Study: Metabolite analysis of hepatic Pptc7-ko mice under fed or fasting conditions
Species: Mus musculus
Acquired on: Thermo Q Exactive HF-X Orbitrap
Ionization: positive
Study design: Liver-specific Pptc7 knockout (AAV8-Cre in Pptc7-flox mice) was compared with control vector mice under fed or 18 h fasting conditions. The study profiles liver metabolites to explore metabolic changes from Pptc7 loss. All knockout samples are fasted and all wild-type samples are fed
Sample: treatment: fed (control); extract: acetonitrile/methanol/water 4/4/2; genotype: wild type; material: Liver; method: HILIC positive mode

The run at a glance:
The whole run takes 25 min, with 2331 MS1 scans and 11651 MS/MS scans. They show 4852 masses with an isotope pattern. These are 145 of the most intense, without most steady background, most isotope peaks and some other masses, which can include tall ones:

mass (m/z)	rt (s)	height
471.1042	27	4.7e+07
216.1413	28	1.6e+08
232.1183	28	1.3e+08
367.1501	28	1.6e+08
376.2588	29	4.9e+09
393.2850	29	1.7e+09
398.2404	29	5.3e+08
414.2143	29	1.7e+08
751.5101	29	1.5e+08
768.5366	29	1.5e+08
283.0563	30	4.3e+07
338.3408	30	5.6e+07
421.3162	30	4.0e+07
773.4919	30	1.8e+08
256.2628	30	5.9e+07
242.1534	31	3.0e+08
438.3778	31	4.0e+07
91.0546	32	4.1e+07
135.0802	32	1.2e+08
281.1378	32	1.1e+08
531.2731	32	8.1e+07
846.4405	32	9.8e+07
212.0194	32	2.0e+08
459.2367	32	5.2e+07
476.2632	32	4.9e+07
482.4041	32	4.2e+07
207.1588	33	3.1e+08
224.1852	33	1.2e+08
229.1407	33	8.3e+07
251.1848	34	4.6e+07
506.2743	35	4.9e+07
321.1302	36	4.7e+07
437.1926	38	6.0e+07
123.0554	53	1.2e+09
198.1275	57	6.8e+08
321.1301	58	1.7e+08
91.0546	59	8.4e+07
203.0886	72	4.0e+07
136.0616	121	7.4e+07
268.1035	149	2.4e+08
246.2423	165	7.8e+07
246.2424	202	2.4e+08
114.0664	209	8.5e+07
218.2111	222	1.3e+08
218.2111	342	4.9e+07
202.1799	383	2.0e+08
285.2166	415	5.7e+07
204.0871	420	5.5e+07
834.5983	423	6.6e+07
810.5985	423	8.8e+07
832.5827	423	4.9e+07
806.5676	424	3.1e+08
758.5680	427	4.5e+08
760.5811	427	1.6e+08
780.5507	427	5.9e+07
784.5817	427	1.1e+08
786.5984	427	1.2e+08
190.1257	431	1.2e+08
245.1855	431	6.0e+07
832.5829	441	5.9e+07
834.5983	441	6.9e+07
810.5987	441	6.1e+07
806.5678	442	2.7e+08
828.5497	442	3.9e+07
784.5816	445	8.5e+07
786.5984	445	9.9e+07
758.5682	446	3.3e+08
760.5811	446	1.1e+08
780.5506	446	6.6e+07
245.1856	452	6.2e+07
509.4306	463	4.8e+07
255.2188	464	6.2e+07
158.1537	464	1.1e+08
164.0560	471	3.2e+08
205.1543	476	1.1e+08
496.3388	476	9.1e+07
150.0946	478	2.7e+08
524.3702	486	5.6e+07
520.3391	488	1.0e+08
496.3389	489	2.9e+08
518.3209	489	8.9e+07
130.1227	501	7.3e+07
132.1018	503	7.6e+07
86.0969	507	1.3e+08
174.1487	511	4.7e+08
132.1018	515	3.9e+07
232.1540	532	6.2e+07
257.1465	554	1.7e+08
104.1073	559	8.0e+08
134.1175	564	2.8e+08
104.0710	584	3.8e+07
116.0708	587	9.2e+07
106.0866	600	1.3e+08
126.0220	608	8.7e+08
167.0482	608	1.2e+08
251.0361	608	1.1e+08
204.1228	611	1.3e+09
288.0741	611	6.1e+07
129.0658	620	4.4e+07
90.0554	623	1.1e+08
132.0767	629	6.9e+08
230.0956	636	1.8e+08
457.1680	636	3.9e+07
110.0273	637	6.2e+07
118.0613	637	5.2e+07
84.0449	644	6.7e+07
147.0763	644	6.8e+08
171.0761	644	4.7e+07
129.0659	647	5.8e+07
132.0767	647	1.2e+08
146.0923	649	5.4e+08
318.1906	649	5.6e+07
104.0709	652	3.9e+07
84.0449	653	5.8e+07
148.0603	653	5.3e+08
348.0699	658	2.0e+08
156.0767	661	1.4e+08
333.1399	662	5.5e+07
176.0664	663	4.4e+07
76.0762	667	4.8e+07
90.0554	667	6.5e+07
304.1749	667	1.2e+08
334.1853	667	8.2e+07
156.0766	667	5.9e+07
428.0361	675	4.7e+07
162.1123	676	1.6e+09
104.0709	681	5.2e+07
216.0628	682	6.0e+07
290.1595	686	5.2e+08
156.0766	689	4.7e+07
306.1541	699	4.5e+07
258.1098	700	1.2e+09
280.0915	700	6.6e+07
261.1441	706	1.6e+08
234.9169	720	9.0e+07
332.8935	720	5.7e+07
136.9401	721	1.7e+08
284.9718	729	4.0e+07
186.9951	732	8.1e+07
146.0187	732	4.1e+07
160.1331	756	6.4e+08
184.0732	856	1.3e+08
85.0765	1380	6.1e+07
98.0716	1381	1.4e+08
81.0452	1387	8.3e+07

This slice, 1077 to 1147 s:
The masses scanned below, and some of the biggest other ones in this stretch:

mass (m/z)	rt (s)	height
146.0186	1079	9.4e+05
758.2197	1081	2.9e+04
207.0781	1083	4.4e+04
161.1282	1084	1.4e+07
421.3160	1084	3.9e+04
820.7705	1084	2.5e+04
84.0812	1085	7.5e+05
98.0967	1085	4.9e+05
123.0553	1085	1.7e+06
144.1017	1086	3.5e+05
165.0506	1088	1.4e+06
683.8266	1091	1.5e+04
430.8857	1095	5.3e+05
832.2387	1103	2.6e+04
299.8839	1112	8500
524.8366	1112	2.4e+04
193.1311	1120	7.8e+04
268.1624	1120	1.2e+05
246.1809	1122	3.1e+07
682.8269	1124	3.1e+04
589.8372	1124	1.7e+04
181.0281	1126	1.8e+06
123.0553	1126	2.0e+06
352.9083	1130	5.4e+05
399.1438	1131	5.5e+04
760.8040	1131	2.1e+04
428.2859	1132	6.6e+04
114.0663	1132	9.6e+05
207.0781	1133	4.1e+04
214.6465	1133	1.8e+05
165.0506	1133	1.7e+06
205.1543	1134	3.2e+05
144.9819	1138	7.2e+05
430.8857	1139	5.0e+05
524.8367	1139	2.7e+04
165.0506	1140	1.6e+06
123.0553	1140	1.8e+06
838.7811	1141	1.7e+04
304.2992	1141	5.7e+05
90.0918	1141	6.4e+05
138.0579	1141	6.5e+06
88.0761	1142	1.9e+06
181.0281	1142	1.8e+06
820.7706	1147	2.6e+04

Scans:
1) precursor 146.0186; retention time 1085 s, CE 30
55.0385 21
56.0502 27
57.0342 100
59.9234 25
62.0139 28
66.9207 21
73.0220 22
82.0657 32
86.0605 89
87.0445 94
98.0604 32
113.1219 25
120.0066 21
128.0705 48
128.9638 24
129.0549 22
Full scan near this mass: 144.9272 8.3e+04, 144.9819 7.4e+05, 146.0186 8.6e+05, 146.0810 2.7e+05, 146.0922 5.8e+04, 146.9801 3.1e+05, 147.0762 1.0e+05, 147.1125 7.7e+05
Not annotated.

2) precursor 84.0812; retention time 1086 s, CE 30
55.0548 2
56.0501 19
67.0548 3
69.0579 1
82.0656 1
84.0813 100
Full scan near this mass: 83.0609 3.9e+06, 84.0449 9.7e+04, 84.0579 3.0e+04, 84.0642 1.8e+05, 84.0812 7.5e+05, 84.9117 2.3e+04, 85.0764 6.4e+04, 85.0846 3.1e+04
Precursor loses NH3 to 67.0548, C2H4 to 56.0501. Small ions: 82.0656 C5H8N+.

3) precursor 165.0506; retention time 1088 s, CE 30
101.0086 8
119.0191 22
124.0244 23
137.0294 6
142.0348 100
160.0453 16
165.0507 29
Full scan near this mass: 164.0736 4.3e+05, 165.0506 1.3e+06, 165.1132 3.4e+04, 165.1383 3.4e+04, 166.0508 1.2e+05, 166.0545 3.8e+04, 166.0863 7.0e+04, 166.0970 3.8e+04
Likely magnesium adduct ion: MgC6H9N2O2+.

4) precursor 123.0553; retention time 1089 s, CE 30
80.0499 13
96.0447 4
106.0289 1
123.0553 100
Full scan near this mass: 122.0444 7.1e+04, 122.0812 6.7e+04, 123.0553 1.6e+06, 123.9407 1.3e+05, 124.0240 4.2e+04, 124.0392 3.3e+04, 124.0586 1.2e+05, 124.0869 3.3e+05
Likely Nicotinamide, NC(=O)c1cccnc1 (C6H6N2O, [M+H]+). Likely class: Pyridines and derivatives.
Chance of each structure for C6H6N2O [M+H]+:
- Nicotinamide, NC(=O)c1cccnc1 0.73
- other 0.27
Assigned peaks:
- 123.0553 C6H7N2O+ precursor
- 106.0289 C6H4NO+ (NH3 lost)
- 96.0447 C5H6NO+ (HCN lost)
- 80.0499 C5H6N+ (HNCO lost)

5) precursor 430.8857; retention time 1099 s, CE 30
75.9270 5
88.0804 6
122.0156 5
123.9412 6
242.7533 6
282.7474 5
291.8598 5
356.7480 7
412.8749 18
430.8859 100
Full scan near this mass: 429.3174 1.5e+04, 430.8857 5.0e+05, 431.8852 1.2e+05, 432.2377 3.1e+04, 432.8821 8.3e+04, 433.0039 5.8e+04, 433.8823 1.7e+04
Likely inorganic or metal-containing ion.

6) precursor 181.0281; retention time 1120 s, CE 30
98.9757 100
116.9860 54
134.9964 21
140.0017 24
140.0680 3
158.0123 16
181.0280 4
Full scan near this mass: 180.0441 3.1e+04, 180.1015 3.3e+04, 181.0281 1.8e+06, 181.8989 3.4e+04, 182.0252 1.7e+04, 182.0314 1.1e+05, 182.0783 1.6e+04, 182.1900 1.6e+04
Likely calcium adduct ion: CaC6H9N2O2+.

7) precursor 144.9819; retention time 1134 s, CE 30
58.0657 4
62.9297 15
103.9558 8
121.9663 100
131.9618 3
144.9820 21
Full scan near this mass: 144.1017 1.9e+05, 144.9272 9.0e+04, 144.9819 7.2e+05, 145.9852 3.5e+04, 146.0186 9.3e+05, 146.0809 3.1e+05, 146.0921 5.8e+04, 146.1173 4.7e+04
Likely inorganic or metal-containing ion. A better scan would help confirm this.

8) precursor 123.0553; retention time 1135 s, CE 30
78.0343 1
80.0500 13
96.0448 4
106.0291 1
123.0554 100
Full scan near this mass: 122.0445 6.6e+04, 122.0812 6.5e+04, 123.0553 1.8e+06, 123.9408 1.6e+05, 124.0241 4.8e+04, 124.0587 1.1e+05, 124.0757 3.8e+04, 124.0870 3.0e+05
Tentatively Nicotinamide, NC(=O)c1cccnc1 (C6H6N2O, [M+H]+). Likely class: Pyridines and derivatives.
Chance of each structure for C6H6N2O [M+H]+:
- Nicotinamide, NC(=O)c1cccnc1 0.64
- other 0.36
Assigned peaks:
- 123.0554 C6H7N2O+ precursor
- 106.0291 C6H4NO+ (NH3 lost)
- 96.0448 C5H6NO+ (HCN lost)
- 80.0500 C5H6N+ (HNCO lost)

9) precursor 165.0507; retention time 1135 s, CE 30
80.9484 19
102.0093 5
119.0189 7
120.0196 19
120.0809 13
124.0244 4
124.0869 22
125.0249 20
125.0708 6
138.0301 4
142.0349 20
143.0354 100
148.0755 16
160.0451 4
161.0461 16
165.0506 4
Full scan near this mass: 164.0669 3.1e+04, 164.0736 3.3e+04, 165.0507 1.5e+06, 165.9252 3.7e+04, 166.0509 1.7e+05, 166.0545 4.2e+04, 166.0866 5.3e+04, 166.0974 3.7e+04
Likely magnesium adduct ion: MgC6H9N2O2+. A better scan would help confirm this.

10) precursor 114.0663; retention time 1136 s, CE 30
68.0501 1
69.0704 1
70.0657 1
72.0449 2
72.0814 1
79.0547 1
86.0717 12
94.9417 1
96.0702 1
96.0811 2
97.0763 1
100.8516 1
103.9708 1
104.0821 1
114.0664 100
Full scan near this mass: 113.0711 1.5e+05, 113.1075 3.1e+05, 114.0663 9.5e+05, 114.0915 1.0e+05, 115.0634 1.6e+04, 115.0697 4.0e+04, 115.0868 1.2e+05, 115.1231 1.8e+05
Tentatively Creatinine, CN1CC(=O)NC1=N or a related isomer (C4H7N3O, [M+H]+). Likely class: Carboxylic acids and derivatives.
Chance of each structure:
- Creatinine, CN1CC(=O)NC1=N as [M+H]+ 0.38
- Creatine, CN(CC(=O)O)C(=N)N as [M+H-H2O]+ 0.07
- other 0.55
Assigned peaks:
- 114.0664 C4H8N3O+ precursor
- 86.0717 C3H8N3+ (CO lost)
- 72.0449 C3H6NO+ (CH2N2 lost)

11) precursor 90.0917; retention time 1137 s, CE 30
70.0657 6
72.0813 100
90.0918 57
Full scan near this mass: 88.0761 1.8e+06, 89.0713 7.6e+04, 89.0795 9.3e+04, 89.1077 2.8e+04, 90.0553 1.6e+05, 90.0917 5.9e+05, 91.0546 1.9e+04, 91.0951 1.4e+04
Ion C4H12NO+, likely [M+H]+ of C4H11NO; structure open.
Chance of each structure for C4H11NO [M+H]+:
- Dimethylethanolamine, CN(C)CCO 0.48
- 2-(ethylamino)ethanol, CCNCCO 0.04
- other 0.48
Assigned peaks:
- 90.0918 C4H12NO+ precursor
- 72.0813 C4H10N+ (H2O lost)

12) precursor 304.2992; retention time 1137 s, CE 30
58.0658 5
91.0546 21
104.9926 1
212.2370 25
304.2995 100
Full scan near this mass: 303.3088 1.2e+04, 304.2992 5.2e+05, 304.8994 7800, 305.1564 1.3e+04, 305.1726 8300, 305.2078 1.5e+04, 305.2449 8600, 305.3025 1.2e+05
Tentatively Benzododecinium, CCCCCCCCCCCC[N+](C)(C)Cc1ccccc1 or a related isomer (C21H38N, [M]+). Likely class: Benzene and substituted derivatives.
Assigned peaks:
- 304.2995 C21H38N+ precursor
- 212.2370 C14H30N+ (C7H8 lost)
- 91.0546 C7H7+
- 58.0658 C3H8N+

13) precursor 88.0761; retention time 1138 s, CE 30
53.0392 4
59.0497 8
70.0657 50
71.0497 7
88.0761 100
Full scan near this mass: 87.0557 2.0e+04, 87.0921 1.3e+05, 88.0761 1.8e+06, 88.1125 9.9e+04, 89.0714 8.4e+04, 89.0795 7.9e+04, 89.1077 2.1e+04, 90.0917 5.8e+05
Ion C4H10NO+, likely [M+H]+ of C4H9NO; structure open.
Chance of each structure for C4H9NO [M+H]+:
- 3-aminobut-3-en-2-ol, C=C(N)C(C)O 0.12
- 1-aminobut-3-en-1-ol, C=CCC(N)O 0.04
- 2-methylazetidin-2-ol, CC1(O)CCN1 0.04
- other 0.80
Assigned peaks:
- 88.0761 C4H10NO+ precursor
- 71.0497 C4H7O+ (NH3 lost)
- 70.0657 C4H8N+ (H2O lost)
- 59.0497 C3H7O+ (CH3N lost)
- 53.0392 C4H5+ (H2O + NH3 lost)

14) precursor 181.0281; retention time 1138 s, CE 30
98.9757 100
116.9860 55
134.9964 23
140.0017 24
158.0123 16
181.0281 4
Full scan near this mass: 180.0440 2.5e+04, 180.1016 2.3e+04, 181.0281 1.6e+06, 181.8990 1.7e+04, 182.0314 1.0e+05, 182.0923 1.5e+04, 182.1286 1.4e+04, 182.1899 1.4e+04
Likely calcium adduct ion: CaC6H9N2O2+.

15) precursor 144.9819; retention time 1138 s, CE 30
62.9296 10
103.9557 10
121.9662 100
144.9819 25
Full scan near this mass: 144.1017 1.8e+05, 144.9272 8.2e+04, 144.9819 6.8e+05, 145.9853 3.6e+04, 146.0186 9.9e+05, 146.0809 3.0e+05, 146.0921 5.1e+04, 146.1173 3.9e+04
Likely inorganic or metal-containing ion.

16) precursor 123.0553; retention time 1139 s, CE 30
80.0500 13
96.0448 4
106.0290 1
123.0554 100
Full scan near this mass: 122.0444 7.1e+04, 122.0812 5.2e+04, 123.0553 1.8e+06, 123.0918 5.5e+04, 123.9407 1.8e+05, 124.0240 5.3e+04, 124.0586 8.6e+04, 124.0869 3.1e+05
Likely Nicotinamide, NC(=O)c1cccnc1 (C6H6N2O, [M+H]+). Likely class: Pyridines and derivatives.
Chance of each structure for C6H6N2O [M+H]+:
- Nicotinamide, NC(=O)c1cccnc1 0.73
- other 0.27
Assigned peaks:
- 123.0554 C6H7N2O+ precursor
- 106.0290 C6H4NO+ (NH3 lost)
- 96.0448 C5H6NO+ (HCN lost)
- 80.0500 C5H6N+ (HNCO lost)

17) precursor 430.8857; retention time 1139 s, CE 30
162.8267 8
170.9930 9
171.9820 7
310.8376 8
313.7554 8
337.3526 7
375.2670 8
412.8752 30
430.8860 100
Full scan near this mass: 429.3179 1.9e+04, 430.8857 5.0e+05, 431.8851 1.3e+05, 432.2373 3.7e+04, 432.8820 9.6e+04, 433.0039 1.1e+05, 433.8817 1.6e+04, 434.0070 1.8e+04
Likely inorganic or metal-containing ion.

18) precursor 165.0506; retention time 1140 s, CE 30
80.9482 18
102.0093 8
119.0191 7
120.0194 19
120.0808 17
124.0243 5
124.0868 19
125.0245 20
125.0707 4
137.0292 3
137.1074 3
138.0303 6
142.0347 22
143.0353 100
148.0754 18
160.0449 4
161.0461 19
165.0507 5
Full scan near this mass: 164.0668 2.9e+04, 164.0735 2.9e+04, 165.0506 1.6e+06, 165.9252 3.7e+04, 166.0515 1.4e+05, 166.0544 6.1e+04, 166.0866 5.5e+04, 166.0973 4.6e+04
Likely magnesium adduct ion: MgC6H9N2O2+. A better scan would help confirm this.

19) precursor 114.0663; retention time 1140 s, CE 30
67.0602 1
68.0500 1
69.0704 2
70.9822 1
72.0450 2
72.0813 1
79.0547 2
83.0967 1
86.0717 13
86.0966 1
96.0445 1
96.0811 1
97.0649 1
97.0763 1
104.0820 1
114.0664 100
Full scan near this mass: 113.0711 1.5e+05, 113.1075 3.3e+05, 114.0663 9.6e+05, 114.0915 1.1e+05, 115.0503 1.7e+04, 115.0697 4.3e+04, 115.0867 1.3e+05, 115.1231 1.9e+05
Tentatively Creatinine, CN1CC(=O)NC1=N or a related isomer (C4H7N3O, [M+H]+). Likely class: Carboxylic acids and derivatives.
Chance of each structure:
- Creatinine, CN1CC(=O)NC1=N as [M+H]+ 0.37
- Creatine, CN(CC(=O)O)C(=N)N as [M+H-H2O]+ 0.07
- other 0.56
Assigned peaks:
- 114.0664 C4H8N3O+ precursor
- 86.0717 C3H8N3+ (CO lost)
- 72.0450 C3H6NO+ (CH2N2 lost)

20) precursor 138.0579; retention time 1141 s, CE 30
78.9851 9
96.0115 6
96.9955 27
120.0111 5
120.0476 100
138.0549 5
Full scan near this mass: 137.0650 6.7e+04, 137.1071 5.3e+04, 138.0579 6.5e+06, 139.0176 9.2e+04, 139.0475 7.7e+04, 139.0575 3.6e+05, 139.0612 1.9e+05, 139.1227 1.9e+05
Formula candidates: C4H12NO2S+ 0.80. Top candidate: [M+H]+ of C4H11NO2S. Assuming C4H12NO2S+: peaks explained: 120.0476 C4H10NOS+, 96.0115 CH6NO2S+, 78.9851 CH3O2S+. Precursor loses H2O to 120.0476.

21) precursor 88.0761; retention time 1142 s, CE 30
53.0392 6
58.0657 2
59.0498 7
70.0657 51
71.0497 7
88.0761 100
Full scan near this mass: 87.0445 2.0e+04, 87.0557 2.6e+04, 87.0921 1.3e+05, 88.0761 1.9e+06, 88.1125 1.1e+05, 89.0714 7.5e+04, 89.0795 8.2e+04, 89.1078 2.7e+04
Ion C4H10NO+, likely [M+H]+ of C4H9NO; structure open.
Chance of each structure for C4H9NO [M+H]+:
- 3-aminobut-3-en-2-ol, C=C(N)C(C)O 0.12
- 1-aminobut-3-en-1-ol, C=CCC(N)O 0.04
- 2-methylazetidin-2-ol, CC1(O)CCN1 0.04
- other 0.80
Assigned peaks:
- 88.0761 C4H10NO+ precursor
- 71.0497 C4H7O+ (NH3 lost)
- 70.0657 C4H8N+ (H2O lost)
- 59.0498 C3H7O+ (CH3N lost)
- 53.0392 C4H5+ (H2O + NH3 lost)

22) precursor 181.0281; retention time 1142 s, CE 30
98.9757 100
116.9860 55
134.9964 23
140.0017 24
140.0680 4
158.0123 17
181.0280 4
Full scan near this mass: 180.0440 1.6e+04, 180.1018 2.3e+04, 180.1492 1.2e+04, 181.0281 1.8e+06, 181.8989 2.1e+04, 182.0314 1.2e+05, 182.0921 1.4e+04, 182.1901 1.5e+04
Likely calcium adduct ion: CaC6H9N2O2+.

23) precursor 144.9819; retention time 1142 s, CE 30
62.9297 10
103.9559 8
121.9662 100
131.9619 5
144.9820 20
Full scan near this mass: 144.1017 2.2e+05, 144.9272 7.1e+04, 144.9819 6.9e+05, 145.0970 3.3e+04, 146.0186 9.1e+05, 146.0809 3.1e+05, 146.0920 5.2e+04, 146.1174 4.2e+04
Likely inorganic or metal-containing ion.

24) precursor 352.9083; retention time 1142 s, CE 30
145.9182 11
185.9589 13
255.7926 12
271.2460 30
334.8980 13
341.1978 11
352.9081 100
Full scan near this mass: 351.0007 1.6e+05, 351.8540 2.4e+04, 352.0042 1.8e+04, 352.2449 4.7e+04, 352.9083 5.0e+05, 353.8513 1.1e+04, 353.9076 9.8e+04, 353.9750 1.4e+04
Likely inorganic or metal-containing ion.

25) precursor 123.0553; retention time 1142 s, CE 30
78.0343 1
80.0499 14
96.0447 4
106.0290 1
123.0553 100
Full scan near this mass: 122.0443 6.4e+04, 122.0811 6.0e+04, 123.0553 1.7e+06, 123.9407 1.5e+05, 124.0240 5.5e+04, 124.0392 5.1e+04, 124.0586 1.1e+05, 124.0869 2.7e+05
Tentatively Nicotinamide, NC(=O)c1cccnc1 (C6H6N2O, [M+H]+). Likely class: Pyridines and derivatives.
Chance of each structure for C6H6N2O [M+H]+:
- Nicotinamide, NC(=O)c1cccnc1 0.65
- other 0.35
Assigned peaks:
- 123.0553 C6H7N2O+ precursor
- 106.0290 C6H4NO+ (NH3 lost)
- 96.0447 C5H6NO+ (HCN lost)
- 80.0499 C5H6N+ (HNCO lost)

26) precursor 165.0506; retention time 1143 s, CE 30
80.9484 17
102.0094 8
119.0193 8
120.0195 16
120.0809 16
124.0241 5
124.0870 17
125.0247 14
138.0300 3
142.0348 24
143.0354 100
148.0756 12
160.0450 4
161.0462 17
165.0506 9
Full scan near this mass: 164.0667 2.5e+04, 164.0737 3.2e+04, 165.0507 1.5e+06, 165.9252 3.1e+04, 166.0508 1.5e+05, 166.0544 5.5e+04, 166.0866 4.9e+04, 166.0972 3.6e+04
Likely magnesium adduct ion: MgC6H9N2O2+. A better scan would help confirm this.

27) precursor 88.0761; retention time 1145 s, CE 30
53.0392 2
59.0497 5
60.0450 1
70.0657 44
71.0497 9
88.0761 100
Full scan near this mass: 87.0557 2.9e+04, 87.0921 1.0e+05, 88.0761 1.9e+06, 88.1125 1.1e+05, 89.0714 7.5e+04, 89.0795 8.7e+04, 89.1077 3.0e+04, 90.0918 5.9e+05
Ion C4H10NO+, likely [M+H]+ of C4H9NO; structure open.
Chance of each structure for C4H9NO [M+H]+:
- 3-aminobut-3-en-2-ol, C=C(N)C(C)O 0.12
- 1-aminobut-3-en-1-ol, C=CCC(N)O 0.04
- 2-methylazetidin-2-ol, CC1(O)CCN1 0.04
- other 0.80
Assigned peaks:
- 88.0761 C4H10NO+ precursor
- 71.0497 C4H7O+ (NH3 lost)
- 70.0657 C4H8N+ (H2O lost)
- 59.0497 C3H7O+ (CH3N lost)
- 53.0392 C4H5+ (H2O + NH3 lost)

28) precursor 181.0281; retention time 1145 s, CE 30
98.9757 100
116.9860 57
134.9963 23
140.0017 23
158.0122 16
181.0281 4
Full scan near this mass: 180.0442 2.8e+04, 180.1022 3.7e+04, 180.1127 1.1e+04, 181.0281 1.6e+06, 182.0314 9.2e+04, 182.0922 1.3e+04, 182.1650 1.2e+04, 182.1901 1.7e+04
Likely calcium adduct ion: CaC6H9N2O2+.

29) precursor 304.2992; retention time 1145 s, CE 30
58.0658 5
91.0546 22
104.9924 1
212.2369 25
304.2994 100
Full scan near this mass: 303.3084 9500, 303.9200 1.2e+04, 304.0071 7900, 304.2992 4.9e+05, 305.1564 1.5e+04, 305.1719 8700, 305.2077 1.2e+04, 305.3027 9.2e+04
Tentatively Benzododecinium, CCCCCCCCCCCC[N+](C)(C)Cc1ccccc1 or a related isomer (C21H38N, [M]+). Likely class: Benzene and substituted derivatives.
Assigned peaks:
- 304.2994 C21H38N+ precursor
- 212.2369 C14H30N+ (C7H8 lost)
- 91.0546 C7H7+
- 58.0658 C3H8N+

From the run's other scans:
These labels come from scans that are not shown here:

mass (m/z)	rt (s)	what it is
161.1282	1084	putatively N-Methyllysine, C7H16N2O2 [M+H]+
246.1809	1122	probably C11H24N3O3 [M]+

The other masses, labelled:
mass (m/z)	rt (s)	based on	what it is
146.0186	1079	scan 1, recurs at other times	unassigned (perhaps background, or a peak's tail)
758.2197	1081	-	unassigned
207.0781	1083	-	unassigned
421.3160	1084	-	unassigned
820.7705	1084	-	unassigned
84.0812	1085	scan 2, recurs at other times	unassigned (perhaps background, or a peak's tail)
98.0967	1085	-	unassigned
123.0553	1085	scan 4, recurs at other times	likely Nicotinamide, C6H6N2O [M+H]+ (perhaps background, or a peak's tail)
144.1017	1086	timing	probably [M+H-NH3]+ of the molecule that gives 161.1282 (putatively N-Methyllysine)
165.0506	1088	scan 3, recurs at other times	probably a magnesium adduct ion (perhaps background, or a peak's tail)
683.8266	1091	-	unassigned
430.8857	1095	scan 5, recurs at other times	probably an inorganic or metal-containing ion (perhaps background, or a peak's tail)
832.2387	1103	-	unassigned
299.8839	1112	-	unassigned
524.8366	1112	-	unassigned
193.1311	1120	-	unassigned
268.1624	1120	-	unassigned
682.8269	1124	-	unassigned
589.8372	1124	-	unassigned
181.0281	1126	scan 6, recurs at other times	probably a calcium adduct ion (perhaps background, or a peak's tail)
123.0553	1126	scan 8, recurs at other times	tentatively Nicotinamide, C6H6N2O [M+H]+ (perhaps background, or a peak's tail)
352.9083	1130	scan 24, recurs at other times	probably an inorganic or metal-containing ion (perhaps background, or a peak's tail)
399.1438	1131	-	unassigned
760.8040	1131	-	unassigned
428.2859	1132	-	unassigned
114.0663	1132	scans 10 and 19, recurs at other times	tentatively Creatinine or an isomer, C4H7N3O [M+H]+ (perhaps background, or a peak's tail)
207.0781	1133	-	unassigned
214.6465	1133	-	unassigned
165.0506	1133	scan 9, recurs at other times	probably a magnesium adduct ion (perhaps background, or a peak's tail)
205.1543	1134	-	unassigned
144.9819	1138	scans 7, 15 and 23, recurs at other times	probably an inorganic or metal-containing ion (perhaps background, or a peak's tail)
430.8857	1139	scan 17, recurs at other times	probably an inorganic or metal-containing ion (perhaps background, or a peak's tail)
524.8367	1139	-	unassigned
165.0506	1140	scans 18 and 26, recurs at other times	probably a magnesium adduct ion (perhaps background, or a peak's tail)
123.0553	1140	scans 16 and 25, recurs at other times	likely Nicotinamide, C6H6N2O [M+H]+ (perhaps background, or a peak's tail)
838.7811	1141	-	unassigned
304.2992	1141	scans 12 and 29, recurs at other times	tentatively Benzododecinium or an isomer, C21H38N [M]+, usually a lab contaminant (perhaps background, or a peak's tail)
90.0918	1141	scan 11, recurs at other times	probably C4H11NO [M+H]+ (perhaps background, or a peak's tail)
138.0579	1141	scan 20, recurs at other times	unassigned (perhaps background, or a peak's tail)
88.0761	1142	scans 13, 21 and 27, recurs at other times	probably C4H9NO [M+H]+ (perhaps background, or a peak's tail)
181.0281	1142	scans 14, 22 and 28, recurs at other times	probably a calcium adduct ion (perhaps background, or a peak's tail)
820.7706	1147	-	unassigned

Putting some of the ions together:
- At 1084 s, 2 masses probably come from one molecule, putatively N-Methyllysine (C7H16N2O2): 161.1282 [M+H]+ and 144.1017 [M+H-NH3]+.